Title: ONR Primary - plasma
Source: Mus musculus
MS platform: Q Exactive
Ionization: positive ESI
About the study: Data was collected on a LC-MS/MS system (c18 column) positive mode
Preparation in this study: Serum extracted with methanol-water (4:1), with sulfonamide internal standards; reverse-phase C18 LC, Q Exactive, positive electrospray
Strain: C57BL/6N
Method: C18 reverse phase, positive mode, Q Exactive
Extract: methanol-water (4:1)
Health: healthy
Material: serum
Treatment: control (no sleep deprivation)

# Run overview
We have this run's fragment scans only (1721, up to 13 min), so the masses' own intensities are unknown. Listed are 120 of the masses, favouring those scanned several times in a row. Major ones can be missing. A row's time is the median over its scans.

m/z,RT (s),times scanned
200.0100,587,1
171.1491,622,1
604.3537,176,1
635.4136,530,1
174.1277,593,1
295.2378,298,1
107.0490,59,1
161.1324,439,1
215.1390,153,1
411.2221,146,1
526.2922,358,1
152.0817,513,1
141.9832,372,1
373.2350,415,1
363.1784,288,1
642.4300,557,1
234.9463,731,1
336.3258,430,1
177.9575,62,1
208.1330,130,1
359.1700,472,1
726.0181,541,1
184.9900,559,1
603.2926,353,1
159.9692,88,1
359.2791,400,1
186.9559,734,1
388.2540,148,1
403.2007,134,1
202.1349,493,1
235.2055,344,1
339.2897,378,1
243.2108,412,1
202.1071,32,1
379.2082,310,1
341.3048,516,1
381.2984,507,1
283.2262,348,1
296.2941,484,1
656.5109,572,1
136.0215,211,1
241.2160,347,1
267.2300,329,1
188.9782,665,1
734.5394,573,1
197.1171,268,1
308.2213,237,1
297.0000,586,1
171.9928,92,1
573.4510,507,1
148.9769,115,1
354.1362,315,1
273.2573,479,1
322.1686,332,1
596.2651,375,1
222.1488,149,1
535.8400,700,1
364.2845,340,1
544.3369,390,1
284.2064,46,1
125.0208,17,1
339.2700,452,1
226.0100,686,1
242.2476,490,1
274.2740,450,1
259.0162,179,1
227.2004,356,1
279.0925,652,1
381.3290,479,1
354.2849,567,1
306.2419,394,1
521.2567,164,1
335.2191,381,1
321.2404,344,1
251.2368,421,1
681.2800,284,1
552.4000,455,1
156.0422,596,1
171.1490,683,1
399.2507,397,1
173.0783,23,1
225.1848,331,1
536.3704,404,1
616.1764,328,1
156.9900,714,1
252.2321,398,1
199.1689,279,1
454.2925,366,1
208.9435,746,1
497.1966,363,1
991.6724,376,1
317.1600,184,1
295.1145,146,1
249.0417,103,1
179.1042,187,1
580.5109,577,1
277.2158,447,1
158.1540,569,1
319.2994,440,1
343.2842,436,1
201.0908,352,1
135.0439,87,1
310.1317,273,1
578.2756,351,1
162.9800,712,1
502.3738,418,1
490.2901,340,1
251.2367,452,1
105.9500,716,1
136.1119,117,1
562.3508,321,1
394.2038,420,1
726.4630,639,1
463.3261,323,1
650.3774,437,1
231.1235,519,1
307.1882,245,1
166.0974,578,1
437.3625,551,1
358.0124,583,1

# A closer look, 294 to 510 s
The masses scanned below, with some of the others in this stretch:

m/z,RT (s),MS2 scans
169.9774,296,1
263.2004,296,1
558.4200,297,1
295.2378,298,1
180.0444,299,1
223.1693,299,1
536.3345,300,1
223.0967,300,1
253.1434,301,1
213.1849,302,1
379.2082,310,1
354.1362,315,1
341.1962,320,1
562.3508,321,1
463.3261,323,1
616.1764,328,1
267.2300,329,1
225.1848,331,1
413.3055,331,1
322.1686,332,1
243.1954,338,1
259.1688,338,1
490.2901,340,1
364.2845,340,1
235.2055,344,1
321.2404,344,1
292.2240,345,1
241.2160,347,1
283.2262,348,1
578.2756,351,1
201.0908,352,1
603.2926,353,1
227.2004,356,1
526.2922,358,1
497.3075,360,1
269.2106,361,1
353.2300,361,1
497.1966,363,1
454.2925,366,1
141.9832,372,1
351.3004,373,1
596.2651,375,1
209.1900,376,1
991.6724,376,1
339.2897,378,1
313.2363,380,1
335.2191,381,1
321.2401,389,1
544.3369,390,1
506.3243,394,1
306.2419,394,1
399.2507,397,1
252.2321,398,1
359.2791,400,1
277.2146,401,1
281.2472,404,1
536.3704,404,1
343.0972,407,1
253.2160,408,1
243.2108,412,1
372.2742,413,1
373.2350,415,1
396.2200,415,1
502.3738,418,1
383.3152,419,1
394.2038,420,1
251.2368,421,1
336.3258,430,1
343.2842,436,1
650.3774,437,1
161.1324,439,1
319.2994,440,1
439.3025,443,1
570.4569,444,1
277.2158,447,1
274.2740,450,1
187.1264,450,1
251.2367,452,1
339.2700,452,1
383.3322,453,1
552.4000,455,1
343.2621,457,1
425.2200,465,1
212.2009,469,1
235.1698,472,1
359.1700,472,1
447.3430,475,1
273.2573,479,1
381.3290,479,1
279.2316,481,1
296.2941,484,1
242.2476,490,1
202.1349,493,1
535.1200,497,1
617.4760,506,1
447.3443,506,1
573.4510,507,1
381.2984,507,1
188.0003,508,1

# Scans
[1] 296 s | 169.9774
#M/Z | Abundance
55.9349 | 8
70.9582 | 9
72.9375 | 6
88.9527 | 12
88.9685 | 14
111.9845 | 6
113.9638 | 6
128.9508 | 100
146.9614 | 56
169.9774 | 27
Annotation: Reads as inorganic or metal-containing ion. Estimated probability 0.80.

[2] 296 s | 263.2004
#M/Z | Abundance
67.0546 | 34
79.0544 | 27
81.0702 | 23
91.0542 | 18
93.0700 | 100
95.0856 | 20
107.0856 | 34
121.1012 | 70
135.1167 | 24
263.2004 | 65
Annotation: A weak lead: FA 17:3;O, C17H28O3, [M+H-H2O]+. Estimated probability 0.56.
Peak formulas, by exact mass:
m/z 263.2004 precursor
m/z 135.1167 C10H15+ (loss of C7H12O2)
m/z 121.1012 C9H13+ (loss of C8H14O2)
m/z 107.0856 C8H11+ (loss of C9H16O2)
m/z 95.0856 C7H11+ (loss of C10H16O2)
m/z 93.0700 C7H9+ (loss of C10H18O2)
m/z 91.0542 C7H7+ (loss of C10H20O2)
m/z 81.0702 C6H9+ (loss of C11H18O2)
m/z 79.0544 C6H7+ (loss of C11H20O2)
m/z 67.0546 C5H7+ (loss of C12H20O2)

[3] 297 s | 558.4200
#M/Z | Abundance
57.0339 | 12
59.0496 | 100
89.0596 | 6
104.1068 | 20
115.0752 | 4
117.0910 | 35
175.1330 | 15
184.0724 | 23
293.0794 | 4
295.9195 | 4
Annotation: Composition C27H60NO10+; not identified further. Estimated probability 0.96. Class: Organooxygen compounds.
Peak formulas, by exact mass:
m/z 175.1330 C9H19O3+
m/z 117.0910 C6H13O2+
m/z 89.0596 C4H9O2+
m/z 59.0496 C3H7O+
m/z 57.0339 C3H5O+

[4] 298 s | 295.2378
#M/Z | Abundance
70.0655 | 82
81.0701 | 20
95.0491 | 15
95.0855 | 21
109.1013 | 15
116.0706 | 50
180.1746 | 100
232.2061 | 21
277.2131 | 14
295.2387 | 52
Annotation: Tentative composition C17H31N2O2+. Another ion of the same compound would help confirm this. Estimated probability 0.68.
Peak formulas, by exact mass:
m/z 295.2387 precursor
m/z 232.2061 C16H26N+ (loss of CH5NO2)
m/z 180.1746 C12H22N+ (loss of C5H9NO2)
m/z 116.0706 C5H10NO2+ (loss of C12H21N)
m/z 109.1013 C8H13+ (loss of C9H18N2O2)
m/z 95.0855 C7H11+
m/z 95.0491 C6H7O+
m/z 81.0701 C6H9+
m/z 70.0655 C4H8N+

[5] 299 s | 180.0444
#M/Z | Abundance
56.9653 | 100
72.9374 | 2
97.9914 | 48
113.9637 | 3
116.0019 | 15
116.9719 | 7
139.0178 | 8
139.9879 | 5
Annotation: Probably not a sample metabolite as such: calcium adduct ion, CaC6H10N3O+. Estimated probability 0.94.

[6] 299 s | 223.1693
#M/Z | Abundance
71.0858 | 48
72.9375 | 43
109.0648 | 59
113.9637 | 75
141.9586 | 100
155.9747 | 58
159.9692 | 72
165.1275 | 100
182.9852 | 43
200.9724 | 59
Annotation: Composition C14H23O2+; not identified further. This scan alone may not settle the call. Much of the strong signal is not assigned to this ion.

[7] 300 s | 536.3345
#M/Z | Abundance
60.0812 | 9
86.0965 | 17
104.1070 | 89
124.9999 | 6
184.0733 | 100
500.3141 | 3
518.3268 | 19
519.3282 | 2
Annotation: A weak lead: LPC 18:2;O, C26H50NO8P, [M+H]+. Estimated probability 0.95.
Peak formulas, by exact mass:
m/z 184.0733 C5H15NO4P+
m/z 124.9999 C2H6O4P+
m/z 104.1070 C5H14NO+
m/z 86.0965 C5H12N+
m/z 60.0812 C3H10N+

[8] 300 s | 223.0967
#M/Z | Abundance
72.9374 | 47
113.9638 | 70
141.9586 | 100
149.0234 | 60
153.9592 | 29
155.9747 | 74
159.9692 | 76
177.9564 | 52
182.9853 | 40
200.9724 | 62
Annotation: C12H15O4+; most likely C12H14O4 as [M+H]+. No structure assigned. Much of the strong signal is not assigned to this ion.

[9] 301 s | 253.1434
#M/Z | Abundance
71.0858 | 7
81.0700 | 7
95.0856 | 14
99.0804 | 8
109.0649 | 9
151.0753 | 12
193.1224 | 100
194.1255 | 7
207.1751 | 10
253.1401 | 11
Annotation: Composition C14H21O4+; not identified further. Estimated probability 0.99.
Peak formulas, by exact mass:
m/z 193.1224 C12H17O2+ (loss of C2H4O2)
m/z 151.0753 C9H11O2+ (loss of C5H10O2)
m/z 109.0649 C7H9O+ (loss of C7H12O3)
m/z 99.0804 C6H11O+ (loss of C8H10O3)
m/z 95.0856 C7H11+ (loss of C7H10O4)
m/z 81.0700 C6H9+ (loss of C8H12O4)
m/z 71.0858 C5H11+ (loss of C9H10O4)

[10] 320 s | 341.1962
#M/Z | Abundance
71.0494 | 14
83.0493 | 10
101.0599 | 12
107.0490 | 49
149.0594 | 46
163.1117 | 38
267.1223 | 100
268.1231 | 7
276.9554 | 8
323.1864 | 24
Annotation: C18H29O6+; most likely C18H28O6 as [M+H]+. No structure assigned. Estimated probability 0.98. Class: Benzene and substituted derivatives.
Structure candidates for C18H28O6 [M+H]+, most likely first:
CC(C)(C)c1cc(CCC(=O)OCC(CO)(CO)CO)ccc1O (in silico), p=21%
something else, p=79%
Peak formulas, by exact mass:
m/z 323.1864 C18H27O5+ (loss of H2O)
m/z 267.1223 C14H19O5+ (loss of C4H10O)
m/z 163.1117 C11H15O+ (loss of C7H14O5)
m/z 149.0594 C9H9O2+ (loss of C9H20O4)
m/z 107.0490 C7H7O+
m/z 101.0599 C5H9O2+
m/z 83.0493 C5H7O+
m/z 71.0494 C4H7O+

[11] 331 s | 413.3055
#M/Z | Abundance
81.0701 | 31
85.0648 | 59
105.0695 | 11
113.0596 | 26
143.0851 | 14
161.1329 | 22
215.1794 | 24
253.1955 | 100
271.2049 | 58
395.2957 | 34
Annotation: Composition C27H41O3+; not identified further. Estimated probability 1.00.
Peak formulas, by exact mass:
m/z 395.2957 C27H39O2+ (loss of H2O)
m/z 271.2049 C19H27O+ (loss of C8H14O2)
m/z 253.1955 C19H25+ (loss of C8H16O3)
m/z 215.1794 C16H23+ (loss of C11H18O3)
m/z 161.1329 C12H17+
m/z 143.0851 C11H11+
m/z 113.0596 C6H9O2+
m/z 105.0695 C8H9+
m/z 85.0648 C5H9O+
m/z 81.0701 C6H9+

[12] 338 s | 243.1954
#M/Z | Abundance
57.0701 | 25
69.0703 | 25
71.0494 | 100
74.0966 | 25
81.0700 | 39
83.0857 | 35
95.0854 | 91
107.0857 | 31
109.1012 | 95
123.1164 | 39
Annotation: C14H27O3+; most likely C14H26O3 as [M+H]+. No structure assigned. Estimated probability 0.85.
Structure candidates for C14H26O3 [M+H]+, most likely first:
13-keto myristic acid, CC(=O)CCCCCCCCCCCC(=O)O, p=11%
something else, p=89%
Peak formulas, by exact mass:
m/z 123.1164 C9H15+ (loss of C5H12O3)
m/z 109.1012 C8H13+ (loss of C6H14O3)
m/z 107.0857 C8H11+
m/z 95.0854 C7H11+ (loss of C7H16O3)
m/z 83.0857 C6H11+ (loss of C8H16O3)
m/z 81.0700 C6H9+ (loss of C8H18O3)
m/z 71.0494 C4H7O+ (loss of C10H20O2)
m/z 69.0703 C5H9+ (loss of C9H18O3)
m/z 57.0701 C4H9+ (loss of C10H18O3)

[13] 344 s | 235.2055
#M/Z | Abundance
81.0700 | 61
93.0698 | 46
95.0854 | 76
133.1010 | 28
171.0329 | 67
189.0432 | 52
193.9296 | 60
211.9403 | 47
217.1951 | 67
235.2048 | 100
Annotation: Composition C16H27O+; not identified further. Estimated probability 0.99.
Peak formulas, by exact mass:
m/z 235.2048 precursor
m/z 217.1951 C16H25+ (loss of H2O)
m/z 133.1010 C10H13+ (loss of C6H14O)
m/z 95.0854 C7H11+ (loss of C9H16O)
m/z 93.0698 C7H9+ (loss of C9H18O)
m/z 81.0700 C6H9+ (loss of C10H18O)

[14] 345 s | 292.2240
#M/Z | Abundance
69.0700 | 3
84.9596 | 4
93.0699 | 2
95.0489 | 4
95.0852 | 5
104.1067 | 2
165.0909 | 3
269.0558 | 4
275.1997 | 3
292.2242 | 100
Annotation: Composition C16H31NNaO2+; not identified further. Another ion of the same compound would help confirm this. Estimated probability 0.97.
Peak formulas, by exact mass:
m/z 292.2242 precursor
m/z 104.1067 C5H14NO+ (loss of C11H17NaO)
m/z 95.0852 C7H11+ (loss of C9H20NNaO2)
m/z 95.0489 C6H7O+
m/z 93.0699 C7H9+
m/z 69.0700 C5H9+

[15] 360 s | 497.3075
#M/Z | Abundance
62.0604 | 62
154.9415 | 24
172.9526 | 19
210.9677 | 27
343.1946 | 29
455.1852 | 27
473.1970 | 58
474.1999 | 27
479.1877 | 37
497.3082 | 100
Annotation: Small ions: 62.0604 C2H8NO+. No confident formula. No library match.

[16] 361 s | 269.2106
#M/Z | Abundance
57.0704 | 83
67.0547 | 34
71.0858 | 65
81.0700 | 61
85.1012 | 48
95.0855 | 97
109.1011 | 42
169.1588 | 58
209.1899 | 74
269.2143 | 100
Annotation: Level 3: related to the [M+H-H2O]+ ion of 8-hydroxy-8-(3-octyloxiran-2-yl)octanoic acid, CCCCCCCCC1OC1C(O)CCCCCCC(=O)O, with -C2H4 (-28.0313 Da). Ion formula C16H29O3+. The formula is firmer than the structure.
Peak formulas, by exact mass:
m/z 109.1011 C8H13+ (loss of C8H16O3)
m/z 95.0855 C7H11+ (loss of C9H18O3)
m/z 85.1012 C6H13+ (loss of C10H16O3)
m/z 81.0700 C6H9+ (loss of C10H20O3)
m/z 71.0858 C5H11+ (loss of C11H18O3)
m/z 67.0547 C5H7+
m/z 57.0704 C4H9+

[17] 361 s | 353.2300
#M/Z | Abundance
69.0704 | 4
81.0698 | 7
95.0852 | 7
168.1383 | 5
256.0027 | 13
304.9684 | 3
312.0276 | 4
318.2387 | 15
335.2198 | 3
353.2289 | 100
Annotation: Tentative composition C18H34NaO5+. Another ion of the same compound would help confirm this. Estimated probability 0.54.
Peak formulas, by exact mass:
m/z 353.2289 precursor
m/z 335.2198 C18H32NaO4+ (loss of H2O)
m/z 95.0852 C7H11+
m/z 81.0698 C6H9+
m/z 69.0704 C5H9+

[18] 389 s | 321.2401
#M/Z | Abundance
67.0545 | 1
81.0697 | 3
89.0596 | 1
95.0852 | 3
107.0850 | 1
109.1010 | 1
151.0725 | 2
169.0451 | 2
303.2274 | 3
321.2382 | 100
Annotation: C18H34NaO3+; most likely C18H34O3 as [M+Na]+. No structure assigned. Estimated probability 0.91.
Peak formulas, by exact mass:
m/z 321.2382 precursor
m/z 151.0725 C7H12NaO2+ (loss of C11H22O)
m/z 109.1010 C8H13+
m/z 107.0850 C8H11+
m/z 95.0852 C7H11+
m/z 81.0697 C6H9+
m/z 67.0545 C5H7+

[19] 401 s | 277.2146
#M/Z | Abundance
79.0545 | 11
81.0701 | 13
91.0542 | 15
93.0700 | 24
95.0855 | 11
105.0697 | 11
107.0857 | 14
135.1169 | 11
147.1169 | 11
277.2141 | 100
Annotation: Lipid FA 18:4 (C18H28O2, [M+H]+), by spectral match. Class: fatty acid.
Peak formulas, by exact mass:
m/z 277.2141 precursor
m/z 147.1169 C11H15+ (loss of C7H14O2)
m/z 135.1169 C10H15+ (loss of C8H14O2)
m/z 107.0857 C8H11+ (loss of C10H18O2)
m/z 105.0697 C8H9+ (loss of C10H20O2)
m/z 95.0855 C7H11+ (loss of C11H18O2)
m/z 93.0700 C7H9+ (loss of C11H20O2)
m/z 91.0542 C7H7+ (loss of C11H22O2)
m/z 81.0701 C6H9+ (loss of C12H20O2)
m/z 79.0545 C6H7+ (loss of C12H22O2)

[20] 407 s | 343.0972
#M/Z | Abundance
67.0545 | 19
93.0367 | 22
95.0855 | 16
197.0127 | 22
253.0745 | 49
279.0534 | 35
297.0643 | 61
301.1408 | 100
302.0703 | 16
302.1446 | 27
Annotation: Small ions: 95.0855 C7H11+, 67.0545 C5H7+. No confident formula. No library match.

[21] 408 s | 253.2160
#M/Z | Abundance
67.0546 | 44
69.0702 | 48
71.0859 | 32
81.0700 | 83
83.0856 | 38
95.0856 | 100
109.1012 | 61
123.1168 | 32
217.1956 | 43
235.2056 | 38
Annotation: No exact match. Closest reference: FA 18:2;O ([M+H-H2O]+ 279.2319), shifted by -26.0157 (-C2H2). That gives C16H29O2+. Treat the relationship as a lead only.
Peak formulas, by exact mass:
m/z 235.2056 C16H27O+ (loss of H2O)
m/z 217.1956 C16H25+ (loss of 2 H2O)
m/z 123.1168 C9H15+ (loss of C7H14O2)
m/z 109.1012 C8H13+ (loss of C8H16O2)
m/z 95.0856 C7H11+ (loss of C9H18O2)
m/z 83.0856 C6H11+ (loss of C10H18O2)
m/z 81.0700 C6H9+ (loss of C10H20O2)
m/z 71.0859 C5H11+ (loss of C11H18O2)
m/z 69.0702 C5H9+ (loss of C11H20O2)
m/z 67.0546 C5H7+ (loss of C11H22O2)

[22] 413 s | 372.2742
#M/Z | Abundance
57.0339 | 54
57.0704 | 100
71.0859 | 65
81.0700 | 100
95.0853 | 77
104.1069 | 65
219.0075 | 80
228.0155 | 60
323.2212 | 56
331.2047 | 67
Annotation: Composition C20H38NO5+; not identified further. Estimated probability 0.95.
Peak formulas, by exact mass:
m/z 323.2212 C19H31O4+
m/z 95.0853 C7H11+
m/z 81.0700 C6H9+
m/z 71.0859 C5H11+
m/z 57.0704 C4H9+
m/z 57.0339 C3H5O+

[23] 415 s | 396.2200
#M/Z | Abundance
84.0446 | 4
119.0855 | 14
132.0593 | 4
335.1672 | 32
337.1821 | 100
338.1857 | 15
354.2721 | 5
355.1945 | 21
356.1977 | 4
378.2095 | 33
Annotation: Formula only (level 4): C21H33NO4S, [M+H]+.
Peak formulas, by exact mass:
m/z 378.2095 C21H32NO3S+ (loss of H2O)
m/z 355.1945 C19H31O4S+ (loss of C2H3N)
m/z 337.1821 C19H29O3S+ (loss of C2H5NO)
m/z 335.1672 C19H27O3S+ (loss of C2H7NO)
m/z 119.0855 C9H11+
m/z 84.0446 C4H6NO+

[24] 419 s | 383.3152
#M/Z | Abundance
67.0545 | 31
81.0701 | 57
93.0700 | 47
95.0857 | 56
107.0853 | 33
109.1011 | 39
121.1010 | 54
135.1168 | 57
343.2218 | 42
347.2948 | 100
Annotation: Composition C23H43O4+; not identified further. Estimated probability 0.99.
Structure candidates for C23H44O5 [M+H-H2O]+, most likely first:
12-hydroxytricosanedioic acid, O=C(O)CCCCCCCCCCC(O)CCCCCCCCCCC(=O)O, p=4%
something else, p=96%
Peak formulas, by exact mass:
m/z 347.2948 C23H39O2+ (loss of 2 H2O)
m/z 135.1168 C10H15+
m/z 121.1010 C9H13+
m/z 109.1011 C8H13+
m/z 107.0853 C8H11+
m/z 95.0857 C7H11+
m/z 93.0700 C7H9+
m/z 81.0701 C6H9+
m/z 67.0545 C5H7+

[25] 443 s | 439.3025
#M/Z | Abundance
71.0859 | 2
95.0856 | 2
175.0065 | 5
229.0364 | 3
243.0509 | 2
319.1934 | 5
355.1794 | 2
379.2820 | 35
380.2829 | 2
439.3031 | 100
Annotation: C23H44NaO6+; most likely C23H44O6 as [M+Na]+. No structure assigned. Estimated probability 0.97.
Structure candidates for C23H44O6 [M+Na]+, most likely first:
2-O-[(3r)-3-(acetyloxy)octadecanoyl]-glycerol, CCCCCCCCCCCCCCCC(CC(=O)OC(CO)CO)OC(C)=O, p=9%
CC(=O)OC(CCCCCCCCCCCCC(C)C)CC(=O)OC(CO)CO, p=7%
2,3-dihydroxypropyl 12-acetyloxyoctadecanoate, CCCCCCC(CCCCCCCCCCC(=O)OCC(O)CO)OC(C)=O, p=4%
something else, p=80%
Peak formulas, by exact mass:
m/z 439.3031 precursor
m/z 379.2820 C21H40NaO4+ (loss of C2H4O2)
m/z 95.0856 C7H11+
m/z 71.0859 C5H11+

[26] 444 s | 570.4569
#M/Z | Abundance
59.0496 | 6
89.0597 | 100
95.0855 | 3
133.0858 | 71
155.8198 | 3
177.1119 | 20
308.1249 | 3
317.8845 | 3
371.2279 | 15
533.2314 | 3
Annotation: C29H64NO9+; most likely C29H60O9 as [M+NH4]+. No structure assigned. Estimated probability 0.94.
Structure candidates for C29H60O9 [M+NH4]+, most likely first:
CCCCCCCCCCCC(C)OCCOCCOCCOCCOCCOCCOCCOCCO, p=26%
CCCCCCCCCCCCCOCCOCCOCCOCCOCCOCCOCCOCCO, p=14%
CCCCCCCCCCC(CC)OCCOCCOCCOCCOCCOCCOCCOCCO (in silico), p=4%
CCCCCCC(CCCCCC)OCCOCCOCCOCCOCCOCCOCCOCCO (in silico), p=3%
something else, p=53%
Peak formulas, by exact mass:
m/z 371.2279 C16H35O9+ (loss of C13H29N)
m/z 177.1119 C8H17O4+
m/z 133.0858 C6H13O3+
m/z 89.0597 C4H9O2+
m/z 59.0496 C3H7O+

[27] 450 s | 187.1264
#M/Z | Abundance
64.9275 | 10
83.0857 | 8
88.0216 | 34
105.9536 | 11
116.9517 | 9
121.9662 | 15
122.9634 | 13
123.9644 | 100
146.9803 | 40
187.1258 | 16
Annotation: Tentative composition C9H19N2S+. The call may need more than this one scan. Much of the strong signal is not assigned to this ion.

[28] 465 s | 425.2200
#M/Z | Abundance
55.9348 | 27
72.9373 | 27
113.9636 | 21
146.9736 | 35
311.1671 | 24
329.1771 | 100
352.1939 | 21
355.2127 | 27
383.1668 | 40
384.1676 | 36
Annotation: No confident formula. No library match.

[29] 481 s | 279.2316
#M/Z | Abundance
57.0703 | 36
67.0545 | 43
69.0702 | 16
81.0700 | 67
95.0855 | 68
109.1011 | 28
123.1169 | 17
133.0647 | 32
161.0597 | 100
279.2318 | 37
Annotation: Composition C18H31O2+; not identified further. Estimated probability 1.00. Class: Fatty Acyls.
Peak formulas, by exact mass:
m/z 279.2318 precursor
m/z 133.0647 C9H9O+
m/z 123.1169 C9H15+ (loss of C9H16O2)
m/z 109.1011 C8H13+ (loss of C10H18O2)
m/z 95.0855 C7H11+ (loss of C11H20O2)
m/z 81.0700 C6H9+ (loss of C12H22O2)
m/z 69.0702 C5H9+
m/z 67.0545 C5H7+
m/z 57.0703 C4H9+

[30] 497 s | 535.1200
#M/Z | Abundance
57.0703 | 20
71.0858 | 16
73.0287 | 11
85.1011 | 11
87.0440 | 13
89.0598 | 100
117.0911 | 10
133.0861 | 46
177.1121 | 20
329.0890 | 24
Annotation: Small ions: 133.0861 C6H13O3+, 117.0911 C6H13O2+, 89.0598 C4H9O2+, 87.0440 C4H7O2+, 85.1011 C6H13+, 73.0287 C3H5O2+, 71.0858 C5H11+, 57.0703 C4H9+. Ranked ion formulas (unconfirmed): C23H23N2O13+, score 0.11. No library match.

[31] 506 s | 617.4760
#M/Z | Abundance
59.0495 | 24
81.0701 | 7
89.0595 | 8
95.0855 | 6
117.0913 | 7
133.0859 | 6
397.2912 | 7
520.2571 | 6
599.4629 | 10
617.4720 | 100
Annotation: Small ions: 133.0859 C6H13O3+, 117.0913 C6H13O2+, 95.0855 C7H11+, 89.0595 C4H9O2+, 81.0701 C6H9+, 59.0495 C3H7O+. No confident formula. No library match.

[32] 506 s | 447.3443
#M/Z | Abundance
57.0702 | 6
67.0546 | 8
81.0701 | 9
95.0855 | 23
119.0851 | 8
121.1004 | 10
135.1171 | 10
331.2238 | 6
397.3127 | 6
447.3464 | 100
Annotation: Tentative composition C26H48NaO4+. Estimated probability 0.65.
Peak formulas, by exact mass:
m/z 447.3464 precursor
m/z 331.2238 C19H32NaO3+ (loss of C7H16O)
m/z 135.1171 C10H15+
m/z 121.1004 C9H13+
m/z 119.0851 C9H11+
m/z 95.0855 C7H11+
m/z 81.0701 C6H9+
m/z 67.0546 C5H7+
m/z 57.0702 C4H9+

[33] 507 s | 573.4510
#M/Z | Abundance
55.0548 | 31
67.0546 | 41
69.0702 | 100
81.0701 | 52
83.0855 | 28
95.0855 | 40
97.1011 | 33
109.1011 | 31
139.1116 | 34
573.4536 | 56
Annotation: Tentative composition C36H61O5+. Estimated probability 0.54.
Peak formulas, by exact mass:
m/z 573.4536 precursor
m/z 139.1116 C9H15O+
m/z 109.1011 C8H13+
m/z 97.1011 C7H13+
m/z 95.0855 C7H11+
m/z 83.0855 C6H11+
m/z 81.0701 C6H9+
m/z 69.0702 C5H9+
m/z 67.0546 C5H7+
m/z 55.0548 C4H7+

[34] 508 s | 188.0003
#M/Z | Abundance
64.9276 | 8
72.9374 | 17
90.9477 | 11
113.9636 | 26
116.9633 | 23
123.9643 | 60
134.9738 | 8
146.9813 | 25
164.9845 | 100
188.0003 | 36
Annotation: Reads as inorganic or metal-containing ion. Estimated probability 0.80.

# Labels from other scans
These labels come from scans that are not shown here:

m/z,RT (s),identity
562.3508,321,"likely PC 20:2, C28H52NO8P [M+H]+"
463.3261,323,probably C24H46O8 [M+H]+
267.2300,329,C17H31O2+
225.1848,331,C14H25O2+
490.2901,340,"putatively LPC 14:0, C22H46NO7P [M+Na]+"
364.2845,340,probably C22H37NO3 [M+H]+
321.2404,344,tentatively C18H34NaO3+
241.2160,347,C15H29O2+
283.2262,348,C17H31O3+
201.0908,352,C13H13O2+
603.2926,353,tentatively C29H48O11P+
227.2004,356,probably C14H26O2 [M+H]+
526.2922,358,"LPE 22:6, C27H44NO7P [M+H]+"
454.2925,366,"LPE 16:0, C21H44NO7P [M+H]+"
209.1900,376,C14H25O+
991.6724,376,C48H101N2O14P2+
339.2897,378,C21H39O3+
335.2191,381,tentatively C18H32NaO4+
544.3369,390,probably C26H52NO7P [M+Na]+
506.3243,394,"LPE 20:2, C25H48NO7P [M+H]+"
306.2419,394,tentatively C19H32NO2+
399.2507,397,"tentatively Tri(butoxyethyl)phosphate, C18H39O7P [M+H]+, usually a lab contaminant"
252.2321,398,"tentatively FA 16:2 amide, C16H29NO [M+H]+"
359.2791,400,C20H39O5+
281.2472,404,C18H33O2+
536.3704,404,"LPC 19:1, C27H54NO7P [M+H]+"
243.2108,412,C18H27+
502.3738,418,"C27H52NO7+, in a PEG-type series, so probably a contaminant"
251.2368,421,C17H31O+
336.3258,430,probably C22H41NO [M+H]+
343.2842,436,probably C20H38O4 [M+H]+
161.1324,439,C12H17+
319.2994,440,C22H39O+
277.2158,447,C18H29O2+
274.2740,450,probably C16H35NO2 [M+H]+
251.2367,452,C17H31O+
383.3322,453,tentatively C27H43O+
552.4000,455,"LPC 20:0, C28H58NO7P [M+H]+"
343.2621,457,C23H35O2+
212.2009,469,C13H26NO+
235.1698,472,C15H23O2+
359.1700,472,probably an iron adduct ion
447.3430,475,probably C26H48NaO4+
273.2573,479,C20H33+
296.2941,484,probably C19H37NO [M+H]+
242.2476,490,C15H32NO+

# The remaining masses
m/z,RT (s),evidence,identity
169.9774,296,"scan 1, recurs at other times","probably an inorganic or metal-containing ion (perhaps background, or a peak's tail)"
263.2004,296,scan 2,"tentatively FA 17:3;O, C17H28O3 [M+H-H2O]+"
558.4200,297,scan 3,C27H60NO10+
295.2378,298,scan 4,tentatively C17H31N2O2+
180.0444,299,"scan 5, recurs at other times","probably a calcium adduct ion (perhaps background, or a peak's tail)"
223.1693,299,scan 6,probably C14H23O2+ (the spectrum may be mixed)
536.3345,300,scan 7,"tentatively LPC 18:2;O, C26H50NO8P [M+H]+"
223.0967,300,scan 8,probably C12H14O4 [M+H]+ (the spectrum may be mixed)
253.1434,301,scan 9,C14H21O4+
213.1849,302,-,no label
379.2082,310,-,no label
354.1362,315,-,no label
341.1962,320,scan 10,probably C18H28O6 [M+H]+
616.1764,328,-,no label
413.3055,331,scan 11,C27H41O3+
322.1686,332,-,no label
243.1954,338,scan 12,probably C14H26O3 [M+H]+
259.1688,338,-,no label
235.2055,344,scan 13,C16H27O+
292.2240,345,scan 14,probably C16H31NNaO2+
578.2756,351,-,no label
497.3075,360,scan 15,no label
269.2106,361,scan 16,C16H29O3+
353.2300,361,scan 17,tentatively C18H34NaO5+
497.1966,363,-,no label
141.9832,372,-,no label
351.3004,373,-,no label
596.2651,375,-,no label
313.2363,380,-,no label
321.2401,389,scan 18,probably C18H34O3 [M+Na]+
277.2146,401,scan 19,"putatively FA 18:4, C18H28O2 [M+H]+"
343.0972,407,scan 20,no label
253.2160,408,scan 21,C16H29O2+
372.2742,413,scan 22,C20H38NO5+
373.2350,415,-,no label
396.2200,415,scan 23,probably C21H33NO4S [M+H]+
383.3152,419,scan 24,C23H43O4+
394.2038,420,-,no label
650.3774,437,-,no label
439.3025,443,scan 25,probably C23H44O6 [M+Na]+
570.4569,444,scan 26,probably C29H60O9 [M+NH4]+
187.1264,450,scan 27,tentatively C9H19N2S+ (the spectrum may be mixed)
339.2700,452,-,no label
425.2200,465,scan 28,no label
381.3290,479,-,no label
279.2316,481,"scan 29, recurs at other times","C18H31O2+ (perhaps background, or a peak's tail)"
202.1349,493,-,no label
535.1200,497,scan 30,no label
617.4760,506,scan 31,no label
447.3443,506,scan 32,tentatively C26H48NaO4+
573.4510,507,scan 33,tentatively C36H61O5+
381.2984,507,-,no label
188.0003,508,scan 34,probably an inorganic or metal-containing ion